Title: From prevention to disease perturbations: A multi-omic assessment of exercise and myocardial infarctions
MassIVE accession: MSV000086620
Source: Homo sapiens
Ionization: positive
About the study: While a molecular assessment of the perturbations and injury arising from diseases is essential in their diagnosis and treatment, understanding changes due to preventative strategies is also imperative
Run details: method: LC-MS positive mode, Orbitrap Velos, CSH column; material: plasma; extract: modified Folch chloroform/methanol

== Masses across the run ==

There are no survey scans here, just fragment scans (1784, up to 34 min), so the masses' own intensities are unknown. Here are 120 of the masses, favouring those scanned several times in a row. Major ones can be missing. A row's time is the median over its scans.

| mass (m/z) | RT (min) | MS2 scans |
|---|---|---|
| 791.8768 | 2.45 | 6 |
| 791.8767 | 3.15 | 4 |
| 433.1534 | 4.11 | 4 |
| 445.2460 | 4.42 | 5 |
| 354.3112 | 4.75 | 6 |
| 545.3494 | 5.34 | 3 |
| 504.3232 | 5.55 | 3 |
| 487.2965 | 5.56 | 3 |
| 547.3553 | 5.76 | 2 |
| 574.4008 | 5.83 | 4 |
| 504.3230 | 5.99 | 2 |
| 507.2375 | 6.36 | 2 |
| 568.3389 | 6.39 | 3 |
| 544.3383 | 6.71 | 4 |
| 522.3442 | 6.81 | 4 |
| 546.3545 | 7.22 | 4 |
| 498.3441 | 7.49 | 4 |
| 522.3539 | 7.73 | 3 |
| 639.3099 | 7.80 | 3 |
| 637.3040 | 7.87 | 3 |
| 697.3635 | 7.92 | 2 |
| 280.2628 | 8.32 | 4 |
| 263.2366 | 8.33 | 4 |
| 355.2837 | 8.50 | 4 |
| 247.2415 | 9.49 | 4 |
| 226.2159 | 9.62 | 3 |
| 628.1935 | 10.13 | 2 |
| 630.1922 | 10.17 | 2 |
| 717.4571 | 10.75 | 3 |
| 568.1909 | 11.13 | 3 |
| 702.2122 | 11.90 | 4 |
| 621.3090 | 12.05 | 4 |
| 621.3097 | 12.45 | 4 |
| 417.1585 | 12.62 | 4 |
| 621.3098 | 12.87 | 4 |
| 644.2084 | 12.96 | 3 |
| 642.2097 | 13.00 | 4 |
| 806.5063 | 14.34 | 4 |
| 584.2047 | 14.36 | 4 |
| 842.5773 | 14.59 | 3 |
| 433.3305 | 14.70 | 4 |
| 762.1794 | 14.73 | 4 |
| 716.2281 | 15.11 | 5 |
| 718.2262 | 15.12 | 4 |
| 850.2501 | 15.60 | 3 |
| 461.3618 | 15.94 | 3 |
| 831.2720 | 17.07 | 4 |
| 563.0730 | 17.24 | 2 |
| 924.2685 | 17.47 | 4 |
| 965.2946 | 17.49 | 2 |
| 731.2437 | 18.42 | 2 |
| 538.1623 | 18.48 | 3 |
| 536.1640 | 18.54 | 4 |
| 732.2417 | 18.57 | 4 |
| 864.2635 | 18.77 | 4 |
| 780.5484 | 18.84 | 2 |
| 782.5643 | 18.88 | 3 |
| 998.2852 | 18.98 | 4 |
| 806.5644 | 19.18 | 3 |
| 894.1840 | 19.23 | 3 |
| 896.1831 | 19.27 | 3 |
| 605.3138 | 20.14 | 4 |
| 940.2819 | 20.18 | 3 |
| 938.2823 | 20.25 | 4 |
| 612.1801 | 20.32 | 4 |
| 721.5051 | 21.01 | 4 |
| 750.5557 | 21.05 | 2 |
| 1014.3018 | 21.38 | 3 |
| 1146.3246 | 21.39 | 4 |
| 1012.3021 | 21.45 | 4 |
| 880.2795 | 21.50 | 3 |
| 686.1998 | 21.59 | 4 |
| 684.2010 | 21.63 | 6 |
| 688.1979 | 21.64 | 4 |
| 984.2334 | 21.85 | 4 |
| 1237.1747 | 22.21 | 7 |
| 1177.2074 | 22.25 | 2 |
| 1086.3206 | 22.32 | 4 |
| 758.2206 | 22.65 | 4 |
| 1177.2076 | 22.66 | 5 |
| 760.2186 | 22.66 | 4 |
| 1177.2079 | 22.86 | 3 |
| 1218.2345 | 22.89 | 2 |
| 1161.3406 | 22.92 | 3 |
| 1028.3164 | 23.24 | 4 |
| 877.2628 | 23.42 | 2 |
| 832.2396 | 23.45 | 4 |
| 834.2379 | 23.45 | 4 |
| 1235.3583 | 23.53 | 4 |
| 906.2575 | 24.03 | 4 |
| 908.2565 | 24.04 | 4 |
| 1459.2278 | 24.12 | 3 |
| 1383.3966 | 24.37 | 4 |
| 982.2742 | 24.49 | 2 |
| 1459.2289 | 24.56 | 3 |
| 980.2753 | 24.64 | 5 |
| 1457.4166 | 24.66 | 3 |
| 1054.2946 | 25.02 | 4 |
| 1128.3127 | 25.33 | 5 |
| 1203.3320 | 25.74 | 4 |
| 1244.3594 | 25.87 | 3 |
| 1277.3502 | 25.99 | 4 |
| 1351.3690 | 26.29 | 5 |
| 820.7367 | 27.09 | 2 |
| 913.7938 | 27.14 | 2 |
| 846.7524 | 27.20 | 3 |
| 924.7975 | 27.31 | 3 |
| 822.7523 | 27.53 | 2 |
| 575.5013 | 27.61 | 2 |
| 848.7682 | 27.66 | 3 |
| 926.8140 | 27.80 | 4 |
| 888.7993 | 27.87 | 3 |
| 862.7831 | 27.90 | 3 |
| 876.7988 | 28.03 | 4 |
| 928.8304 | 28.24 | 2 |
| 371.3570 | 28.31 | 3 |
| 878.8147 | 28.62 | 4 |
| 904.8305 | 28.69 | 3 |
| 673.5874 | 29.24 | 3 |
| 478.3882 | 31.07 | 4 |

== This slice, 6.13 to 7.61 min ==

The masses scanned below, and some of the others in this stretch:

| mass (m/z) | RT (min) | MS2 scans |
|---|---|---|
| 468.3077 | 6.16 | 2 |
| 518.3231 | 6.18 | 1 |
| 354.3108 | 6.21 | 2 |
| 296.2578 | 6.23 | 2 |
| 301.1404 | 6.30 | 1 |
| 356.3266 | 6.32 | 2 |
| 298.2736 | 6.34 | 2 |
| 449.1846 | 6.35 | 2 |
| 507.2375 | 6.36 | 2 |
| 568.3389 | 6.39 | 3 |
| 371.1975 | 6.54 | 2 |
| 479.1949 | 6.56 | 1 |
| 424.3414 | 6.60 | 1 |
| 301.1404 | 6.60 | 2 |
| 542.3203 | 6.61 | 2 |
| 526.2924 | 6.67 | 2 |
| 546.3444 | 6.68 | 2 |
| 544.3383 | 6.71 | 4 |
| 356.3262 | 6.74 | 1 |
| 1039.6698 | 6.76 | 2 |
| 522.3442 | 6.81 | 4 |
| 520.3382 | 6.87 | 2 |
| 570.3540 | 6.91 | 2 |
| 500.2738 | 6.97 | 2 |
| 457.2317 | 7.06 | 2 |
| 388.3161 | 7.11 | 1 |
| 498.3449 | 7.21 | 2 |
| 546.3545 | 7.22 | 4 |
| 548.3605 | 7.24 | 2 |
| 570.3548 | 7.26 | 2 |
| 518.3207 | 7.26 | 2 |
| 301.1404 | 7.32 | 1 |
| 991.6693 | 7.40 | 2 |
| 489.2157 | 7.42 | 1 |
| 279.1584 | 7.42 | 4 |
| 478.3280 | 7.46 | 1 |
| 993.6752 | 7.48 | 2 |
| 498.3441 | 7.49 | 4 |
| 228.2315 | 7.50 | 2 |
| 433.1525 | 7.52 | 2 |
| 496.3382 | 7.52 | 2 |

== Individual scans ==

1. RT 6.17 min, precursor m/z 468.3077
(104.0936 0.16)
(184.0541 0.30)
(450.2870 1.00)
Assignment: Ion formula probably C22H47NO7P+. This scan alone may not settle the call. Some main peaks are unassigned, so the spectrum may be mixed.

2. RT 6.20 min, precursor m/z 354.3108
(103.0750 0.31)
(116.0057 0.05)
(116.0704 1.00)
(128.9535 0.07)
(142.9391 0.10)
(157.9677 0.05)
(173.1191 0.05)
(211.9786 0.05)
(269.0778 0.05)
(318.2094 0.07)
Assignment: Fragments with one fitting formula: 116.0704 C5H10NO2+. Ranked ion formulas (unconfirmed): C20H40N3O2+, score 0.28.

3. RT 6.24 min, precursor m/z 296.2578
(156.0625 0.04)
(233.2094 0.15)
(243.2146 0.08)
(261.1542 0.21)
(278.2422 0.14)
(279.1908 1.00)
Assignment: The ion is C18H34NO2+. This scan alone may not settle the call. Some main peaks are unassigned, so the spectrum may be mixed.

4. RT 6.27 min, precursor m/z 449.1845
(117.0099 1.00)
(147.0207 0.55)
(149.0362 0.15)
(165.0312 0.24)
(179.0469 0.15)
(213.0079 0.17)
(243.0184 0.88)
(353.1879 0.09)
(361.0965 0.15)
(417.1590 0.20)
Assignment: Ion formula probably C20H35O7P2+.
Annotated peaks: 417.1590 = C19H31O6P2+ (CH4O lost); 361.0965 = C15H23O6P2+ (C5H12O lost); 353.1879 = C19H30O4P+ (CH5O3P lost); 243.0184 = C6H13O6P2+; 213.0079 = C5H11O5P2+; 179.0469 = C6H12O4P+; 165.0312 = C5H10O4P+; 149.0362 = C5H10O3P+; 147.0207 = C5H8O3P+

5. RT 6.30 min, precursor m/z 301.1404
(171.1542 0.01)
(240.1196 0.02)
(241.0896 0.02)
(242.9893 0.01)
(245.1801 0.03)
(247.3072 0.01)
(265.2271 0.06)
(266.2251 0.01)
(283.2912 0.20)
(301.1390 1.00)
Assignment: Ion formula probably C16H22NaO4+. This ion alone may not settle the call.

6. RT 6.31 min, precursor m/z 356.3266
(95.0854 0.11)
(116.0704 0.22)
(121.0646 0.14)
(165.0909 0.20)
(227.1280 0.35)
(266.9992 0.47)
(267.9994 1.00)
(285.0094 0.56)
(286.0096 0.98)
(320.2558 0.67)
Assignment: Fragments with one fitting formula: 121.0646 C8H9O+, 116.0704 C5H10NO2+, 95.0854 C7H11+.

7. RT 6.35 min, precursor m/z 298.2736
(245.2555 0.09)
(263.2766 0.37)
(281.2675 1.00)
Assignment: The ion is C18H36NO2+. This scan alone may not settle the call. Some main peaks are unassigned, so the spectrum may be mixed.

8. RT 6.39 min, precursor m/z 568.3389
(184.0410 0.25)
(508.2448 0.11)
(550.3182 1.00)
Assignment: The ion is C30H51NO7P+. This scan alone may not settle the call. Some main peaks are unassigned, so the spectrum may be mixed.

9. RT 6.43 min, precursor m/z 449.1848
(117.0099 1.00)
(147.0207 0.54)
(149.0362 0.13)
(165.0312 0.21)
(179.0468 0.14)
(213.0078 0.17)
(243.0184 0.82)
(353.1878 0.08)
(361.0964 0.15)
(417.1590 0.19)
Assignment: Ion formula probably C20H35O7P2+.
Annotated peaks: 417.1590 = C19H31O6P2+ (CH4O lost); 361.0964 = C15H23O6P2+ (C5H12O lost); 353.1878 = C19H30O4P+ (CH5O3P lost); 243.0184 = C6H13O6P2+; 213.0078 = C5H11O5P2+; 179.0468 = C6H12O4P+; 165.0312 = C5H10O4P+; 149.0362 = C5H10O3P+; 147.0207 = C5H8O3P+

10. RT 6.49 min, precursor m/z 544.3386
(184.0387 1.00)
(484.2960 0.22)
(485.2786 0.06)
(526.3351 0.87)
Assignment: A weak lead: LPC 20:4, C28H50NO7P, [M+H]+. This scan alone may not settle the call.
Annotated peaks: 484.2960 = C26H45O6P+•; 184.0387 = C11H6NO2+

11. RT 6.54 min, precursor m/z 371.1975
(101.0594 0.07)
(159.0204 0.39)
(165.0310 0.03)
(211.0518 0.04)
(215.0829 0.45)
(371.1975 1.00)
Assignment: Likely metal adduct ion.

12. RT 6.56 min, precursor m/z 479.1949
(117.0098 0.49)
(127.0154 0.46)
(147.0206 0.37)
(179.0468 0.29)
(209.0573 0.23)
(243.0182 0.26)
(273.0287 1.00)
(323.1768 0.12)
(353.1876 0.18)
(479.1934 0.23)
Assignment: Ion C21H37O8P2+, likely [M+H]+ of C21H36O8P2; structure open.
Annotated peaks: 479.1934 = C21H37O8P2+ precursor; 353.1876 = C19H30O4P+ (C2H7O4P lost); 323.1768 = C18H28O3P+ (C3H9O5P lost); 273.0287 = C7H15O7P2+; 243.0182 = C6H13O6P2+; 209.0573 = C7H14O5P+; 179.0468 = C6H12O4P+; 147.0206 = C5H8O3P+; 127.0154 = C2H8O4P+
Chance of each structure for C21H36O8P2 [M+H]+: COP(=O)(OC)OCC1(CO)COP(Oc2ccc(C(C)(C)C)cc2C(C)(C)C)OC1 (in silico), p=13%; not listed, p=87%

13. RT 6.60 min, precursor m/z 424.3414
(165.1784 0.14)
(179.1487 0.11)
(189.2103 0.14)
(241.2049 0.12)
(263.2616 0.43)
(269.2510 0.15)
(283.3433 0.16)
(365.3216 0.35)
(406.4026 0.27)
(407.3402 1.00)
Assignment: Ion formula probably C25H46NO4+.
Annotated peaks: 407.3402 = C25H45NO3+•

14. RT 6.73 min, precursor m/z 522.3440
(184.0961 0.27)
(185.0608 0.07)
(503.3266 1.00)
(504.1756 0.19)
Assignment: Ion formula probably C26H51NO7P+. The selected precursor is its M+2 isotope peak.

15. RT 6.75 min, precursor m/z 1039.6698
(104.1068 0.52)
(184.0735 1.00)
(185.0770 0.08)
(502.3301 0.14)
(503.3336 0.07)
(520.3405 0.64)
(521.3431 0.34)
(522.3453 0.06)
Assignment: Ion formula probably C52H101N2O14P2+. Class: Glycerophospholipids.
Annotated peaks: 184.0735 = C5H15NO4P+; 104.1068 = C5H14NO+

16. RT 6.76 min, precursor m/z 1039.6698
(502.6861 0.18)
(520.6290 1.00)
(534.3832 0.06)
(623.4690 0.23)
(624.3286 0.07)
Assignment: Ion formula probably C52H101N2O14P2+. This scan alone may not settle the call. Some main peaks are unassigned, so the spectrum may be mixed.

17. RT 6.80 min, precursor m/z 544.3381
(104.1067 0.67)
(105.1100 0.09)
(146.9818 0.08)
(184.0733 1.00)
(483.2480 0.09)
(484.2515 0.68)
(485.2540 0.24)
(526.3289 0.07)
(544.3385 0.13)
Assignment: Likely the lipid LPC 20:4 (C28H50NO7P, [M+H]+).
Annotated peaks: 544.3385 = C28H51NO7P+ precursor; 526.3289 = C28H49NO6P+ (H2O lost); 184.0733 = C5H15NO4P+; 104.1067 = C5H14NO+

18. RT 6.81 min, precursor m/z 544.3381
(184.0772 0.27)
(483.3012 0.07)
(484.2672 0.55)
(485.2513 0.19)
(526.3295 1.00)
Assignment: Ion formula probably C28H51NO7P+. This scan alone may not settle the call.

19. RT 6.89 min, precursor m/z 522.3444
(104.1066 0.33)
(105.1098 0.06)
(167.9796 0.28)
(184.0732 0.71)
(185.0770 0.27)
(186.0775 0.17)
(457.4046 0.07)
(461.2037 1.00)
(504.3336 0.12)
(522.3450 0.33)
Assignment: Losses from the precursor: H2O to 504.3336. Fragments with one fitting formula: 104.1066 C5H14NO+.

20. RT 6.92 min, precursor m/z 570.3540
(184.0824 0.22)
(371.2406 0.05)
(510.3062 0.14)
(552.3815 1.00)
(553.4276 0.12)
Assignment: The ion is C30H53NO7P+. This scan alone may not settle the call. Some main peaks are unassigned, so the spectrum may be mixed.

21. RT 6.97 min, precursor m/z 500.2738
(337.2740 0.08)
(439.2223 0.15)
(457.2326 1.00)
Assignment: A weak lead: LPE 18:2, C23H44NO7P, [M+Na]+.
Annotated peaks: 457.2326 = C21H39NaO7P+ (C2H5N lost); 439.2223 = C21H37NaO6P+ (C2H7NO lost); 337.2740 = C21H37O3+ (C2H7NNaO4P lost)

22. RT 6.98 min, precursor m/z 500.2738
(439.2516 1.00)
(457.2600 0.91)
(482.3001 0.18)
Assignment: The ion is C23H44NNaO7P+. This scan alone may not settle the call.

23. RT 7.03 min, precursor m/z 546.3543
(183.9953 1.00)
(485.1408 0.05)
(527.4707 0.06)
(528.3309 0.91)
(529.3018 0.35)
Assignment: Ion formula probably C28H53NO7P+. This scan alone may not settle the call. Some main peaks are unassigned, so the spectrum may be mixed.

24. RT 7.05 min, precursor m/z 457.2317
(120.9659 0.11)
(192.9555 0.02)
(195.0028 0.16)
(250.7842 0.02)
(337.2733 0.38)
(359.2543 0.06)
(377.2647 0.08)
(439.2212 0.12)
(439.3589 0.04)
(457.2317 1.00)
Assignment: Losses from the precursor: H2O to 439.2212, HPO3 to 377.2647, H3PO4 to 359.2543.

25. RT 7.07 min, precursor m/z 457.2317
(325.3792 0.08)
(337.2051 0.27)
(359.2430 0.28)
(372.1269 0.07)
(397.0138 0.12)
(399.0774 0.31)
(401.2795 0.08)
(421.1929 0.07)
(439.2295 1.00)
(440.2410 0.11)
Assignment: The ion is C21H39NaO7P+. This scan alone may not settle the call. Some main peaks are unassigned, so the spectrum may be mixed.

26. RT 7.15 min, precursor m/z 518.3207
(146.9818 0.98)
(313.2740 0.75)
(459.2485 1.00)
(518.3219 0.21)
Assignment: A weak lead: LPC 16:0, C24H50NO7P, [M+Na]+.
Annotated peaks: 518.3219 = C24H50NNaO7P+ precursor; 459.2485 = C21H41NaO7P+ (C3H9N lost); 313.2740 = C19H37O3+; 146.9818 = C2H5NaO4P+

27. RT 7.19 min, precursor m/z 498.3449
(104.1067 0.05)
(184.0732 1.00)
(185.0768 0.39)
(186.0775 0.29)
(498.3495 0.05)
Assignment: Ion formula probably C24H51NO7P+. The selected precursor is its M+2 isotope peak.

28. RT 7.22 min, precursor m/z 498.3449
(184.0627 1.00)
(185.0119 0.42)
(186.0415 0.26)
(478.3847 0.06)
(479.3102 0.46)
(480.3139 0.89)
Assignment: Ion formula probably C24H51NO7P+. The selected precursor is its M+2 isotope peak.

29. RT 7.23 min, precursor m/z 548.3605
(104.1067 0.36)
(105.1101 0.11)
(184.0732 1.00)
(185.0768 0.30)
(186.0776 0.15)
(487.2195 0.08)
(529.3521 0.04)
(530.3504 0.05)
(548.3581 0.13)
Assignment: A weak lead: LPC 20:3, C28H52NO7P, [M+H]+. The selected precursor is its M+2 isotope peak.

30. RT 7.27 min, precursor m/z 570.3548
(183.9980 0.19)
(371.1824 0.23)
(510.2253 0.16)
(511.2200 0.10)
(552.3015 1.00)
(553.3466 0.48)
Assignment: The ion is C30H53NO7P+. This scan alone may not settle the call. Some main peaks are unassigned, so the spectrum may be mixed.

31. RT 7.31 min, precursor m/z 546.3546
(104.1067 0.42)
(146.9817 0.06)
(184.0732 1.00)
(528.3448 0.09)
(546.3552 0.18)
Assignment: Likely the lipid LPC 20:3 (C28H52NO7P, [M+H]+).
Annotated peaks: 546.3552 = C28H53NO7P+ precursor; 528.3448 = C28H51NO6P+ (H2O lost); 184.0732 = C5H15NO4P+; 104.1067 = C5H14NO+

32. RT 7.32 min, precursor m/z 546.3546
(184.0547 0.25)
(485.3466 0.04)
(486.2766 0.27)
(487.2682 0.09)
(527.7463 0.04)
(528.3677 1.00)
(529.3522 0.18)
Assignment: The ion is C28H53NO7P+. This scan alone may not settle the call. Some main peaks are unassigned, so the spectrum may be mixed.

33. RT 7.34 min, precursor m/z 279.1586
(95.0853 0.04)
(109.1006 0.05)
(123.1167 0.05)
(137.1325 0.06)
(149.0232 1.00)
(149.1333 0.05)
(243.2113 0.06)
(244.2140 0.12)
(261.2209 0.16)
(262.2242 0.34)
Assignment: Ion C16H23O4+, likely [M+H]+ of C16H22O4; structure open. This scan alone may not settle the call.
Annotated peaks: 149.1333 = C11H17+ (C5H6O4 lost); 149.0232 = C8H5O3+ (C8H18O lost); 137.1325 = C10H17+ (C6H6O4 lost); 123.1167 = C9H15+ (C7H8O4 lost); 109.1006 = C8H13+ (C8H10O4 lost); 95.0853 = C7H11+ (C9H12O4 lost)
Chance of each structure for C16H22O4 [M+H]+: Dibutyl phthalate, CCCCOC(=O)c1ccccc1C(=O)OCCCC, p=10%; Diisobutyl phthalate, CC(C)COC(=O)c1ccccc1C(=O)OCC(C)C, p=3%; not listed, p=87%

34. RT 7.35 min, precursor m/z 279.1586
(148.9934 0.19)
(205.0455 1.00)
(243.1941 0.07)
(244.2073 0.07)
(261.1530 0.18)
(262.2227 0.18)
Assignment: The ion is C16H23O4+. This scan alone may not settle the call. Some main peaks are unassigned, so the spectrum may be mixed.

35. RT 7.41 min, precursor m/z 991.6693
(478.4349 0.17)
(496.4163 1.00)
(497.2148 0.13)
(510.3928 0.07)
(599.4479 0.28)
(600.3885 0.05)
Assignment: The ion is C48H101N2O14P2+. This scan alone may not settle the call.
Annotated peaks: 600.3885 = C28H59NO10P+; 599.4479 = C29H63N2O10+

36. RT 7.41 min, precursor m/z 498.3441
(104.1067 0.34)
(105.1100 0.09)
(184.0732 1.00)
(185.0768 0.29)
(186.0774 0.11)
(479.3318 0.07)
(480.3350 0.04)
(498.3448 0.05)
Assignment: Ion formula probably C24H51NO7P+. The selected precursor is its M+2 isotope peak.

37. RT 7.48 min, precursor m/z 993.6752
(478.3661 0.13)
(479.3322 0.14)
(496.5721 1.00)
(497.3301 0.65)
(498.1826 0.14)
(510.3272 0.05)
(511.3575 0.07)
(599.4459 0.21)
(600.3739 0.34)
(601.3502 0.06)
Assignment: Ion formula probably C48H101N2O14P2+. The selected precursor is its M+2 isotope peak.

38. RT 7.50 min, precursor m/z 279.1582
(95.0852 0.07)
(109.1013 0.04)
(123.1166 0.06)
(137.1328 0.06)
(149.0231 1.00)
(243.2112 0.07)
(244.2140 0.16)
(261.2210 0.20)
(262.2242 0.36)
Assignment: Tentatively Dibutyl phthalate, CCCCOC(=O)c1ccccc1C(=O)OCCCC or a related isomer (C16H22O4, [M+H]+). This scan alone may not settle the call.
Annotated peaks: 149.0231 = C8H5O3+ (C8H18O lost); 137.1328 = C10H17+ (C6H6O4 lost); 123.1166 = C9H15+ (C7H8O4 lost); 109.1013 = C8H13+ (C8H10O4 lost); 95.0852 = C7H11+ (C9H12O4 lost)

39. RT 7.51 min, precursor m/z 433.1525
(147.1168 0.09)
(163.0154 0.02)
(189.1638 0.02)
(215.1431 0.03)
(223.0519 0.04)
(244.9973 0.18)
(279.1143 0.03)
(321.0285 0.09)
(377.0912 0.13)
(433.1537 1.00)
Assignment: Losses from the precursor: C4H8 to 377.0912. Fragments with one fitting formula: 147.1168 C11H15+. Ranked ion formulas (unconfirmed): C19H31O7P2+, score 0.42; C24H27NaO4P+, score 0.11.

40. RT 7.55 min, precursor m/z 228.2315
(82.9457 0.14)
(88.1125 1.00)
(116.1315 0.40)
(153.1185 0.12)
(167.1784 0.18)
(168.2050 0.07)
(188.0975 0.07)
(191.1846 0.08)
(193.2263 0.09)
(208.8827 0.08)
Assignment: Ion formula probably C14H30NO+.
Annotated peaks: 167.1784 = C12H23+ (C2H7NO lost); 88.1125 = C5H14N+ (C9H16O lost)

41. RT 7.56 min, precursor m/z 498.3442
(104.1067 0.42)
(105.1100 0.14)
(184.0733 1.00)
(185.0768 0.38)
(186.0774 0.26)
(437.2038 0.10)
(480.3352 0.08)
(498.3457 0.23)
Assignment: Ion formula probably C24H51NO7P+. The selected precursor is its M+2 isotope peak.

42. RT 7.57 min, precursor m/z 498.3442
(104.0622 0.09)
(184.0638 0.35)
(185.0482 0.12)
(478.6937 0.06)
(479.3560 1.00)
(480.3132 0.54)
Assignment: Ion formula probably C24H51NO7P+. The selected precursor is its M+2 isotope peak.

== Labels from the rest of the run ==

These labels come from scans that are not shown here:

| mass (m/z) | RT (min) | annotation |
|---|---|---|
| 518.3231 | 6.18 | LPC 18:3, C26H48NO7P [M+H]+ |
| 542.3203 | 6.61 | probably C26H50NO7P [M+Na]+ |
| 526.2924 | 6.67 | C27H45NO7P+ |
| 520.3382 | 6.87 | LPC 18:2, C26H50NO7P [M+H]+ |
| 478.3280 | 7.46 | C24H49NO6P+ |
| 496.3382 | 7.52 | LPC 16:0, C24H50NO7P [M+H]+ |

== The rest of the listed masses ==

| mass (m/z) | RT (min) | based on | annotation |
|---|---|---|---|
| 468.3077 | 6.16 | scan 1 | tentatively C22H47NO7P+ (the spectrum may be mixed) |
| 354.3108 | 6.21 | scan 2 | unknown |
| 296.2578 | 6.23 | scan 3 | probably C18H34NO2+ (the spectrum may be mixed) |
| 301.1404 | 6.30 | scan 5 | tentatively C16H22NaO4+ |
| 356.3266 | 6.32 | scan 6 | unknown |
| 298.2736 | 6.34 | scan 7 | probably C18H36NO2+ (the spectrum may be mixed) |
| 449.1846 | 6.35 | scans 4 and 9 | tentatively C20H35O7P2+ |
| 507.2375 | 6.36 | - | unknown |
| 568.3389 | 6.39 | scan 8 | probably C30H51NO7P+ (the spectrum may be mixed) |
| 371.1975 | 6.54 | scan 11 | probably a metal adduct ion |
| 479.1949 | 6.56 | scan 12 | probably C21H36O8P2 [M+H]+ |
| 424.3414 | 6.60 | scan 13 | tentatively C25H46NO4+ |
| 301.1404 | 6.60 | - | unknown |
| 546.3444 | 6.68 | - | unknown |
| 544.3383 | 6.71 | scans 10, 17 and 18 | likely LPC 20:4, C28H50NO7P [M+H]+ |
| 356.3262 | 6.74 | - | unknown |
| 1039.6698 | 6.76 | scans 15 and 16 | tentatively C52H101N2O14P2+ |
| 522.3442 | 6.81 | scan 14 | perhaps an isotope peak of C26H51NO7P+ |
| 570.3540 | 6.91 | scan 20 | probably C30H53NO7P+ (the spectrum may be mixed) |
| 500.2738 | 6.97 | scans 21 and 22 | tentatively LPE 18:2, C23H44NO7P [M+Na]+ |
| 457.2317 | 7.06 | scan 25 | probably C21H39NaO7P+ (the spectrum may be mixed) |
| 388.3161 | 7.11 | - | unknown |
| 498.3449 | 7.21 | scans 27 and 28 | perhaps an isotope peak of C24H51NO7P+ |
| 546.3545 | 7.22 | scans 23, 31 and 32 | likely LPC 20:3, C28H52NO7P [M+H]+ |
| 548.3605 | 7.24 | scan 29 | perhaps an isotope peak of C28H53NO7P+ |
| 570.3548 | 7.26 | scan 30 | probably C30H53NO7P+ (the spectrum may be mixed) |
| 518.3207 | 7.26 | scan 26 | tentatively LPC 16:0, C24H50NO7P [M+Na]+ |
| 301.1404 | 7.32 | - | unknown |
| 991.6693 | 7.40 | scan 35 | probably C48H101N2O14P2+ |
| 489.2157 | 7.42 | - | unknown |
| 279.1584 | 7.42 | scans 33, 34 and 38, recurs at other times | tentatively Dibutyl phthalate or an isomer, C16H22O4 [M+H]+, usually a lab contaminant (perhaps background, or a peak's tail) |
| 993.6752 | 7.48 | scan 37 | perhaps an isotope peak of C48H101N2O14P2+ |
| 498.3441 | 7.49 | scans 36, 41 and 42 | perhaps an isotope peak of C24H51NO7P+ |
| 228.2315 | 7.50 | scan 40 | tentatively C14H30NO+ |
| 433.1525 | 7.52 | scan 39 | unknown |